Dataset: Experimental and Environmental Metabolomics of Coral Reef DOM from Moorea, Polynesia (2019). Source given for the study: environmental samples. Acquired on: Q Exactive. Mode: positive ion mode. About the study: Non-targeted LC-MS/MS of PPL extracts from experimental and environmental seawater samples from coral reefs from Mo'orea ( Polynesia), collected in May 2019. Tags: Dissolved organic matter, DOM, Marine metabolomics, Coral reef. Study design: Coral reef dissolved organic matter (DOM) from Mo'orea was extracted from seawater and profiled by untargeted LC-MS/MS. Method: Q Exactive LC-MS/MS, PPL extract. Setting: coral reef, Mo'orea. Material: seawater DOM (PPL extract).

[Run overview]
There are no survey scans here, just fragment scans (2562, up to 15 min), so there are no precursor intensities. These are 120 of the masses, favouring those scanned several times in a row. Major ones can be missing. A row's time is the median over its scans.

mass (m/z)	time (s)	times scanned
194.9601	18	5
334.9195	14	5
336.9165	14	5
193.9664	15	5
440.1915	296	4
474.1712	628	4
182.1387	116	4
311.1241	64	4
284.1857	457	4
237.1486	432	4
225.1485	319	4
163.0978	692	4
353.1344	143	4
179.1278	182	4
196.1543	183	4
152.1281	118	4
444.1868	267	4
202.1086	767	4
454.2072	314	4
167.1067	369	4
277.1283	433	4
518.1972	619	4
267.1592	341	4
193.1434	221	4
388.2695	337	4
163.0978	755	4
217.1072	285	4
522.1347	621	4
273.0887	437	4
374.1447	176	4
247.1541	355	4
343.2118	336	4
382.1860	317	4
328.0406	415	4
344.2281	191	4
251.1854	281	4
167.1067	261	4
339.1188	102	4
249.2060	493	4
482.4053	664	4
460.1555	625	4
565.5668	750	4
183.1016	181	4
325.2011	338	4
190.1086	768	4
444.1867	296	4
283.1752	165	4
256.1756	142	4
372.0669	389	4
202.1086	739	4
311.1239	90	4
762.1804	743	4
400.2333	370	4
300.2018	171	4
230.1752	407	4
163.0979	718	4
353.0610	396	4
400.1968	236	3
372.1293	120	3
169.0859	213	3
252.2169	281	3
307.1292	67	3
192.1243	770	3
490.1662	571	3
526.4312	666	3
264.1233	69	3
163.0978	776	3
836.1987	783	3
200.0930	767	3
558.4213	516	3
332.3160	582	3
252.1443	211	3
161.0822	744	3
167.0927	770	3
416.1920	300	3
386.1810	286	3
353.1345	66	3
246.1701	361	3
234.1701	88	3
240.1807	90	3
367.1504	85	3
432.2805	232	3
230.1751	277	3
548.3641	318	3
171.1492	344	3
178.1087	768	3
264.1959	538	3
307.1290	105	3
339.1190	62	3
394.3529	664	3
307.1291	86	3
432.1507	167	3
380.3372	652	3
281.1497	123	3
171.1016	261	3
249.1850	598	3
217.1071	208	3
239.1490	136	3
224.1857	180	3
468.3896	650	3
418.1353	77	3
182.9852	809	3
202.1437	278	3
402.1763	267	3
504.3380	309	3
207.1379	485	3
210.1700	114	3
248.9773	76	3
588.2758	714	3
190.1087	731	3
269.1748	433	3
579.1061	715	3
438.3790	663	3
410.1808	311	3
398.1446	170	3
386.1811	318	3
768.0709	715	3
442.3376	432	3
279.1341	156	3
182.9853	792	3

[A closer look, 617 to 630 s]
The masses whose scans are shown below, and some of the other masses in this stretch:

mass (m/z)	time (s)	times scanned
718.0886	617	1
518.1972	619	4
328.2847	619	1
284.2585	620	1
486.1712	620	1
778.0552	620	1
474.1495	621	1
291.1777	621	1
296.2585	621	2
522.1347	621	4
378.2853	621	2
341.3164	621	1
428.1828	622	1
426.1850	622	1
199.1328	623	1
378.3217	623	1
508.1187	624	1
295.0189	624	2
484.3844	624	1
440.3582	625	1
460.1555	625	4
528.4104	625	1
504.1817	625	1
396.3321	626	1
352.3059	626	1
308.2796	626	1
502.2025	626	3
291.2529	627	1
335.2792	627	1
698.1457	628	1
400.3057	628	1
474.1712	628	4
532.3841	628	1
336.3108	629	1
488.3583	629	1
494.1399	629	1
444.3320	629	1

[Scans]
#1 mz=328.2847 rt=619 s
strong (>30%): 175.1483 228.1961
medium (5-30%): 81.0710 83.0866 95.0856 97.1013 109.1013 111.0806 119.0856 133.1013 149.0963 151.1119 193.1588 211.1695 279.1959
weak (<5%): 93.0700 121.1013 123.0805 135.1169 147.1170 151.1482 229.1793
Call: Ion formula C19H38NO3+; adduct and structure open. This scan alone may not settle the call.
Annotated peaks: 93.0700: C7H9+; 95.0856: C7H11+; 97.1013: C7H13+; 109.1013: C8H13+; 111.0806: C7H11O+; 119.0856: C9H11+; 121.1013: C9H13+; 123.0805: C8H11O+; 133.1013: C10H13+; 135.1169: C10H15+; 147.1170: C11H15+; 149.0963: C10H13O+; 151.1119: C10H15O+; 151.1482: C11H19+; 175.1483: C13H19+; 211.1695: C13H23O2+; 228.1961: C13H26NO2+; 229.1793: C13H25O3+ loss of C6H13N

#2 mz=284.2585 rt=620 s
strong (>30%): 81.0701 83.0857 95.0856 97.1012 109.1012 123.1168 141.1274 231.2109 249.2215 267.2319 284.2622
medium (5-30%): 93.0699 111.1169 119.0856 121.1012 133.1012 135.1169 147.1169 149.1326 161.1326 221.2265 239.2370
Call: Ion formula C17H34NO2+; adduct and structure open.
Annotated peaks: 81.0701: C6H9+; 83.0857: C6H11+; 93.0699: C7H9+; 95.0856: C7H11+; 97.1012: C7H13+; 109.1012: C8H13+; 111.1169: C8H15+; 119.0856: C9H11+; 121.1012: C9H13+; 123.1168: C9H15+; 133.1012: C10H13+; 135.1169: C10H15+; 141.1274: C9H17O+; 147.1169: C11H15+; 149.1326: C11H17+; 221.2265: C16H29+ loss of CH5NO2; 231.2109: C17H27+ loss of 2 H2O + NH3; 239.2370: C16H31O+ loss of CH3NO; 249.2215: C17H29O+ loss of H2O + NH3; 267.2319: C17H31O2+ loss of NH3

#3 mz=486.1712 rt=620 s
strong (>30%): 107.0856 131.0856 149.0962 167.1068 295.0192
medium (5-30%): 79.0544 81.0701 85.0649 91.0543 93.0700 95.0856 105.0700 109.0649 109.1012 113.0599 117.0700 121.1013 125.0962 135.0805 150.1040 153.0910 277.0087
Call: Ion formula probably C24H26ClFN5O3+. The call may need more than this one scan.
Annotated peaks: 81.0701: C6H9+; 85.0649: C5H9O+; 91.0543: C7H7+; 93.0700: C7H9+; 95.0856: C7H11+; 105.0700: C8H9+; 107.0856: C8H11+; 109.0649: C7H9O+; 109.1012: C8H13+; 113.0599: C6H9O2+; 117.0700: C9H9+; 121.1013: C9H13+; 125.0962: C8H13O+; 131.0856: C10H11+; 135.0805: C9H11O+; 149.0962: C10H13O+
Chance of each structure for C24H25ClFN5O3 [M+H]+: 35% Canertinib, C=CC(=O)Nc1cc2c(Nc3ccc(F)c(Cl)c3)ncnc2cc1OCCCN1CCOCC1; 65% other

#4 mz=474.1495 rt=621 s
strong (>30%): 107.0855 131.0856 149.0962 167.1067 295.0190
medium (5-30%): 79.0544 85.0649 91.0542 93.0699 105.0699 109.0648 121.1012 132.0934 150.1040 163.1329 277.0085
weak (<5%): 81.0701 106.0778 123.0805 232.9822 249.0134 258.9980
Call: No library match. No confident formula. Small ions: 167.1067 C10H15O2+, 163.1329 C8H19O3+, 149.0962 C10H13O+, 131.0856 C10H11+, 121.1012 C9H13+, 109.0648 C7H9O+, 107.0855 C8H11+, 105.0699 C8H9+, 93.0699 C7H9+, 91.0542 C7H7+, 85.0649 C5H9O+, 79.0544 C6H7+.

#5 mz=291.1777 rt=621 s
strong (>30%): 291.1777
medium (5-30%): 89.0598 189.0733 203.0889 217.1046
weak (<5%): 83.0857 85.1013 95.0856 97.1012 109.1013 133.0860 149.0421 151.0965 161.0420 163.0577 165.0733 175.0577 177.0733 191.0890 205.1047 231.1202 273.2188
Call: Ion formula probably C18H27OS+.
Annotated peaks: 83.0857: C6H11+; 85.1013: C6H13+; 95.0856: C7H11+; 97.1012: C7H13+; 109.1013: C8H13+; 149.0421: C9H9S+; 161.0420: C10H9S+; 163.0577: C10H11S+; 165.0733: C10H13S+; 175.0577: C11H11S+; 177.0733: C11H13S+; 189.0733: C12H13S+; 191.0890: C12H15S+; 203.0889: C13H15S+ loss of C5H12O; 205.1047: C13H17S+ loss of C5H10O; 217.1046: C14H17S+ loss of C4H10O; 231.1202: C15H19S+ loss of C3H8O; 291.1777: precursor

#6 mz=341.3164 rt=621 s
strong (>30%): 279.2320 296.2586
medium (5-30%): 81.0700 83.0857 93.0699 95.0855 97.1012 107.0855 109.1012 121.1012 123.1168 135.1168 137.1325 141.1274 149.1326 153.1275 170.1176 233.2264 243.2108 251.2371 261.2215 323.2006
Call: Ion formula probably C20H41N2O2+. This ion alone may not settle the call.
Annotated peaks: 81.0700: C6H9+; 83.0857: C6H11+; 93.0699: C7H9+; 95.0855: C7H11+; 97.1012: C7H13+; 107.0855: C8H11+; 109.1012: C8H13+; 121.1012: C9H13+; 123.1168: C9H15+; 135.1168: C10H15+; 137.1325: C10H17+; 141.1274: C9H17O+; 149.1326: C11H17+; 153.1275: C10H17O+; 170.1176: C9H16NO2+; 233.2264: C17H29+; 251.2371: C17H31O+ loss of C3H10N2O; 296.2586: C18H34NO2+ loss of C2H7N

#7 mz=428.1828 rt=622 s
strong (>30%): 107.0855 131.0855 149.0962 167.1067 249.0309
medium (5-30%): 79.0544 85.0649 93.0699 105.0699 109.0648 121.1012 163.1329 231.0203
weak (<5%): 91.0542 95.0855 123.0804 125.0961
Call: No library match. No confident formula. Small ions: 163.1329 C8H19O3+, 149.0962 C10H13O+, 131.0855 C10H11+, 121.1012 C9H13+, 109.0648 C7H9O+, 107.0855 C8H11+, 105.0699 C8H9+, 93.0699 C7H9+, 85.0649 C5H9O+, 79.0544 C6H7+.

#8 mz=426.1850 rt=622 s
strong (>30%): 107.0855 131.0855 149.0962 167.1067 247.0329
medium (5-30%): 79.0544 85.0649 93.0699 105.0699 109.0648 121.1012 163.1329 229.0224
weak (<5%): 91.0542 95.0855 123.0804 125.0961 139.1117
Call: Ion C18H37BrNO5+, likely [M+NH4]+ of C18H33BrO5; structure open.
Annotated peaks: 79.0544: C6H7+; 85.0649: C5H9O+; 91.0542: C7H7+; 93.0699: C7H9+; 105.0699: C8H9+; 107.0855: C8H11+; 109.0648: C7H9O+; 121.1012: C9H13+; 131.0855: C10H11+; 149.0962: C10H13O+; 163.1329: C8H19O3+; 167.1067: C10H15O2+; 229.0224: C10H14BrO+

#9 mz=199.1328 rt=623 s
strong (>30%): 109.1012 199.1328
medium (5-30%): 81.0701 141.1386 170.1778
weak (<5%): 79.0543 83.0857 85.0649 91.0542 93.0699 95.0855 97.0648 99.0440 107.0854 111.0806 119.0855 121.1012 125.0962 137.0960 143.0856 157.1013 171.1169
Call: Ion formula C11H19O3+; adduct and structure open.
Annotated peaks: 81.0701: C6H9+; 83.0857: C6H11+; 85.0649: C5H9O+; 91.0542: C7H7+; 93.0699: C7H9+; 95.0855: C7H11+; 99.0440: C5H7O2+; 107.0854: C8H11+ loss of C3H8O3; 109.1012: C8H13+ loss of C3H6O3; 111.0806: C7H11O+ loss of C4H8O2; 119.0855: C9H11+; 121.1012: C9H13+ loss of C2H6O3; 137.0960: C9H13O+ loss of C2H6O2; 199.1328: precursor

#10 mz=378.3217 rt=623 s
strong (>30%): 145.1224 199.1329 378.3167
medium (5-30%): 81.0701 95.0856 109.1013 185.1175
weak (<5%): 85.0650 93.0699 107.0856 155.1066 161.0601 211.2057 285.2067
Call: Ion C20H44NO5+, likely [M+NH4]+ of C20H40O5; structure open. This scan alone may not settle the call.
Annotated peaks: 81.0701: C6H9+; 93.0699: C7H9+; 95.0856: C7H11+; 109.1013: C8H13+; 145.1224: C8H17O2+; 185.1175: C10H17O3+; 199.1329: C11H19O3+
Chance of each structure: 44% 1,6,11,16,21-pentaoxacyclopentacosane, C1CCOCCCCOCCCCOCCCCOCCCCOC1 as [M+NH4]+; 4% 4-[4-[4-[4-(4-aminobutoxy)butoxy]butoxy]butoxy]butan-1-ol, NCCCCOCCCCOCCCCOCCCCOCCCCO as [M+H]+; 52% other

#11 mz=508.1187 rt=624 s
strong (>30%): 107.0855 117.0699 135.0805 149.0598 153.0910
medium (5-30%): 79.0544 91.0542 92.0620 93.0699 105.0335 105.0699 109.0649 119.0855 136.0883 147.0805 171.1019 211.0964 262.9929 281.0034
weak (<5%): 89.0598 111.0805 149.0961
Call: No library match. No confident formula. Small ions: 171.1019 C9H15O3+, 153.0910 C9H13O2+, 135.0805 C9H11O+, 119.0855 C9H11+, 117.0699 C9H9+, 109.0649 C7H9O+, 107.0855 C8H11+, 105.0699 C8H9+, 93.0699 C7H9+, 91.0542 C7H7+, 79.0544 C6H7+.

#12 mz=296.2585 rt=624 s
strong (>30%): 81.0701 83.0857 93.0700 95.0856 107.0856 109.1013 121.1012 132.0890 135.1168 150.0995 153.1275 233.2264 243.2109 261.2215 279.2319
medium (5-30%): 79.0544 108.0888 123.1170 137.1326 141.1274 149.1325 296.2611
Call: Ion formula C18H34NO2+; adduct and structure open.
Annotated peaks: 79.0544: C6H7+; 81.0701: C6H9+; 83.0857: C6H11+; 93.0700: C7H9+; 95.0856: C7H11+; 107.0856: C8H11+; 109.1013: C8H13+; 121.1012: C9H13+; 123.1170: C9H15+; 135.1168: C10H15+; 137.1326: C10H17+; 141.1274: C9H17O+; 149.1325: C11H17+; 153.1275: C10H17O+; 233.2264: C17H29+ loss of CH5NO2; 243.2109: C18H27+ loss of 2 H2O + NH3; 261.2215: C18H29O+ loss of H2O + NH3; 279.2319: C18H31O2+ loss of NH3; 296.2611: precursor

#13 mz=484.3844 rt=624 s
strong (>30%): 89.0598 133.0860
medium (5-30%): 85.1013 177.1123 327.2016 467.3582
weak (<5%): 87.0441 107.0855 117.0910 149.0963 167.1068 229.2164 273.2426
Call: [M+NH4]+ of C24H50O8; a weak lead is CCCCCCCCCCOCCOCCOCCOCCOCCOCCOCCO or something close to it.
Annotated peaks: 85.1013: C6H13+; 89.0598: C4H9O2+; 133.0860: C6H13O3+; 177.1123: C8H17O4+; 229.2164: C14H29O2+; 327.2016: C14H31O8+; 467.3582: C24H51O8+ loss of NH3

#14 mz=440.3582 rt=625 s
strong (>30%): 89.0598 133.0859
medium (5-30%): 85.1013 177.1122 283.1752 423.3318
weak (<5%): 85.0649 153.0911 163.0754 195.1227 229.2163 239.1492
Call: Ion C22H50NO7+, likely [M+NH4]+ of C22H46O7; structure open.
Annotated peaks: 85.1013: C6H13+; 89.0598: C4H9O2+; 133.0859: C6H13O3+; 153.0911: C9H13O2+; 163.0754: C10H11O2+; 177.1122: C8H17O4+; 283.1752: C12H27O7+; 423.3318: C22H47O7+ loss of NH3
Chance of each structure for C22H46O7 [M+NH4]+: 45% CCCCCCCCCCOCCOCCOCCOCCOCCOCCO; 6% CC(C)CCCCCCCOCCOCCOCCOCCOCCOCCO; 49% other

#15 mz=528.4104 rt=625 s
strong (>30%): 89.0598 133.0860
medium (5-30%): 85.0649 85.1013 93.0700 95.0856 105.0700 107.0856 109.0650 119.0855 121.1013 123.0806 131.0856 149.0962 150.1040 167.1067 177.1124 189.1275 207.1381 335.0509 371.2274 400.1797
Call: Ion C26H58NO9+, likely [M+NH4]+ of C26H54O9; structure open.
Annotated peaks: 85.0649: C5H9O+; 85.1013: C6H13+; 89.0598: C4H9O2+; 93.0700: C7H9+; 95.0856: C7H11+; 105.0700: C8H9+; 107.0856: C8H11+; 109.0650: C7H9O+; 119.0855: C9H11+; 121.1013: C9H13+; 123.0806: C8H11O+; 131.0856: C10H11+; 133.0860: C6H13O3+; 149.0962: C10H13O+; 150.1040: C10H14O+•; 167.1067: C10H15O2+; 177.1124: C8H17O4+; 189.1275: C13H17O+; 207.1381: C13H19O2+; 371.2274: C16H35O9+
Chance of each structure for C26H54O9 [M+NH4]+: 46% CCCCCCCCCCOCCOCCOCCOCCOCCOCCOCCOCCO; 5% CC(C)CCCCCCCOCCOCCOCCOCCOCCOCCOCCOCCO; 49% other

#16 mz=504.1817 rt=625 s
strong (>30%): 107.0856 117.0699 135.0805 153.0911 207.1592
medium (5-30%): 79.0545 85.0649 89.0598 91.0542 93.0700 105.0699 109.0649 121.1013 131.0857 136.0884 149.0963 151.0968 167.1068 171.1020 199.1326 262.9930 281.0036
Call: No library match. Candidate ion formulas, none certain: C20H30N3O12+ 0.22; C32H26NO5+ 0.08. Small ions: 171.1020 C9H15O3+, 167.1068 C10H15O2+, 153.0911 C9H13O2+, 151.0968 C6H15O4+, 149.0963 C10H13O+, 135.0805 C9H11O+, 131.0857 C10H11+, 121.1013 C9H13+, 117.0699 C9H9+, 109.0649 C7H9O+, 107.0856 C8H11+, 105.0699 C8H9+, 93.0700 C7H9+, 91.0542 C7H7+, 89.0598 C4H9O2+, 85.0649 C5H9O+, 79.0545 C6H7+.

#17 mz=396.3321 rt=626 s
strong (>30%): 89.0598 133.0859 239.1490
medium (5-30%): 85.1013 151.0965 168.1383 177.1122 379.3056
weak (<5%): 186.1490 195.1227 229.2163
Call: [M+NH4]+ of C20H42O6; a weak lead is 2-[2-[2-[2-(2-decoxyethoxy)ethoxy]ethoxy]ethoxy]ethanol, CCCCCCCCCCOCCOCCOCCOCCOCCO or something close to it. Class: Organooxygen compounds.
Annotated peaks: 85.1013: C6H13+; 89.0598: C4H9O2+; 133.0859: C6H13O3+; 151.0965: C6H15O4+; 168.1383: C10H18NO+; 177.1122: C8H17O4+; 186.1490: C10H20NO2+; 239.1490: C10H23O6+; 379.3056: C20H43O6+ loss of NH3

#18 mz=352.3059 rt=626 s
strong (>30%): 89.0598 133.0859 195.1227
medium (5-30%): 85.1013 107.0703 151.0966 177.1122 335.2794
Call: Ion C18H42NO5+, likely [M+NH4]+ of C18H38O5; structure open.
Annotated peaks: 85.1013: C6H13+; 107.0703: C4H11O3+; 151.0966: C6H15O4+; 195.1227: C8H19O5+; 335.2794: C18H39O5+ loss of NH3
Chance of each structure for C18H38O5 [M+NH4]+: 37% 2-[2-[2-(2-decoxyethoxy)ethoxy]ethoxy]ethanol, CCCCCCCCCCOCCOCCOCCOCCO; 5% 2-[2-[2-[2-(8-methylnonoxy)ethoxy]ethoxy]ethoxy]ethanol, CC(C)CCCCCCCOCCOCCOCCOCCO; 58% other

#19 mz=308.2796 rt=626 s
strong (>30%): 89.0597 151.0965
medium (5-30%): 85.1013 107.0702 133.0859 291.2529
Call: [M+NH4]+ of C16H34O4; a weak lead is 2-[2-(2-decoxyethoxy)ethoxy]ethanol, CCCCCCCCCCOCCOCCOCCO or something close to it.
Annotated peaks: 85.1013: C6H13+; 107.0702: C4H11O3+; 151.0965: C6H15O4+; 291.2529: C16H35O4+ loss of NH3

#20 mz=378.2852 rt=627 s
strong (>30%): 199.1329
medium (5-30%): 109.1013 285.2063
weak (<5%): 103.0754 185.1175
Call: Ion C19H40NO6+, likely [M+NH4]+ of C19H36O6; structure open.
Annotated peaks: 103.0754: C5H11O2+; 109.1013: C8H13+; 199.1329: C11H19O3+; 285.2063: C16H29O4+

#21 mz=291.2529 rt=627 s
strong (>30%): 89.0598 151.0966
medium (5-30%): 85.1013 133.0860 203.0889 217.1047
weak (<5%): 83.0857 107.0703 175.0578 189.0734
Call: Comes out with scan 19, and together they fit one molecule, C16H34O4, as [M+NH4]+ there and [M+H]+ here. [M+H]+ of C16H34O4; a weak lead is 2-[2-(2-decoxyethoxy)ethoxy]ethanol, CCCCCCCCCCOCCOCCOCCO or something close to it. Class: Organooxygen compounds.
Annotated peaks: 85.1013: C6H13+; 107.0703: C4H11O3+; 151.0966: C6H15O4+

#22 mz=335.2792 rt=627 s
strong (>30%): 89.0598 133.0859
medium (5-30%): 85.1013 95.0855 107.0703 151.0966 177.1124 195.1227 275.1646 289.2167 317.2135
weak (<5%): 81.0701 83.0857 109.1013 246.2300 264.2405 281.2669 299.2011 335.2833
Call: Appears at about the same time as scan 18, and the two masses fit one molecule, C18H38O5, as [M+NH4]+ there and [M+H]+ here. The ion is then C18H39O5+.
Annotated peaks: 83.0857: C6H11+; 85.1013: C6H13+; 95.0855: C7H11+; 107.0703: C4H11O3+; 151.0966: C6H15O4+; 195.1227: C8H19O5+; 335.2833: precursor

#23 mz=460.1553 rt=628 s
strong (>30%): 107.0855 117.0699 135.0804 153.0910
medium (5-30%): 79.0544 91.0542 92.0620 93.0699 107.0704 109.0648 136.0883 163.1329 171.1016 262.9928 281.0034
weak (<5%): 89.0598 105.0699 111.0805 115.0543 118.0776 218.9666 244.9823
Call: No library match. No confident formula. Small ions: 171.1016 C9H15O3+, 163.1329 C8H19O3+, 135.0804 C9H11O+, 117.0699 C9H9+, 109.0648 C7H9O+, 107.0855 C8H11+, 107.0704 C4H11O3+, 93.0699 C7H9+, 91.0542 C7H7+, 79.0544 C6H7+.

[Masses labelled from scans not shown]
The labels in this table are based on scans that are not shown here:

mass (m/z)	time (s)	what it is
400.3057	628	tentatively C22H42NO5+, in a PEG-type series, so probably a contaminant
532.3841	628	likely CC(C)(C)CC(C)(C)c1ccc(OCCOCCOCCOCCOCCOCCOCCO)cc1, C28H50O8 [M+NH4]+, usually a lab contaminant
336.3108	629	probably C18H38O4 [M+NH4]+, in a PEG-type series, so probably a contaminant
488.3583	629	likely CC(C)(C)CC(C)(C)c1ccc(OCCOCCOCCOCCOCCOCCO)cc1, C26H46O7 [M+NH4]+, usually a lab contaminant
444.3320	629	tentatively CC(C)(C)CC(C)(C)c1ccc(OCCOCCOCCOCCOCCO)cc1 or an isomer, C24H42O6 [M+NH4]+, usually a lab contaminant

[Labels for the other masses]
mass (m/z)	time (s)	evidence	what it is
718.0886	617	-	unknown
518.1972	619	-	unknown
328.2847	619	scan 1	probably C19H38NO3+
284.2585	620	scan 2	C17H34NO2+
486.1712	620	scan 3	tentatively C24H26ClFN5O3+
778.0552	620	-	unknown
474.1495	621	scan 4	unknown
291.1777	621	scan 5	tentatively C18H27OS+
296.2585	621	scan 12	C18H34NO2+
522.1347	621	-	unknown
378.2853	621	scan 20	probably C19H36O6 [M+NH4]+
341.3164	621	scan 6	tentatively C20H41N2O2+
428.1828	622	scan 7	unknown
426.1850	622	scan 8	probably C18H33BrO5 [M+NH4]+
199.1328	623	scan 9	C11H19O3+
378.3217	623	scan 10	probably C20H40O5 [M+NH4]+
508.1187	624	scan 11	unknown
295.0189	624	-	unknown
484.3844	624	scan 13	tentatively CCCCCCCCCCOCCOCCOCCOCCOCCOCCOCCO or an isomer, C24H50O8 [M+NH4]+, usually a lab contaminant
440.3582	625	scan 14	probably C22H46O7 [M+NH4]+, in a PEG-type series, so probably a contaminant
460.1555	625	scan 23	unknown
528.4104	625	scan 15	probably C26H54O9 [M+NH4]+, in a PEG-type series, so probably a contaminant
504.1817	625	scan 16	unknown
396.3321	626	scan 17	tentatively 2-[2-[2-[2-(2-decoxyethoxy)ethoxy]ethoxy]ethoxy]ethanol or an isomer, C20H42O6 [M+NH4]+, usually a lab contaminant
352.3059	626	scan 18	probably C18H38O5 [M+NH4]+, in a PEG-type series, so probably a contaminant
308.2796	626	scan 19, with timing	probably [M+NH4]+ of the molecule that gives 291.2529 (tentatively 2-[2-(2-decoxyethoxy)ethoxy]ethanol or an isomer), usually a lab contaminant
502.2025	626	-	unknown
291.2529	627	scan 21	tentatively 2-[2-(2-decoxyethoxy)ethoxy]ethanol or an isomer, C16H34O4 [M+H]+, usually a lab contaminant
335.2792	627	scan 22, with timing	probably [M+H]+ of the molecule that gives 352.3059 (C18H38O5), in a PEG-type series, so probably a contaminant
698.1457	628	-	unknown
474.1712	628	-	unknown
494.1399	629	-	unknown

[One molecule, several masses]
- At 626 s, 2 masses probably come from one molecule, C18H38O5, in a PEG-type series, so probably a contaminant: 352.3059 [M+NH4]+ and 335.2792 [M+H]+.
- At 627 s, 2 masses probably come from one molecule, tentatively 2-[2-(2-decoxyethoxy)ethoxy]ethanol or an isomer (C16H34O4), usually a lab contaminant: 291.2529 [M+H]+ and 308.2796 [M+NH4]+.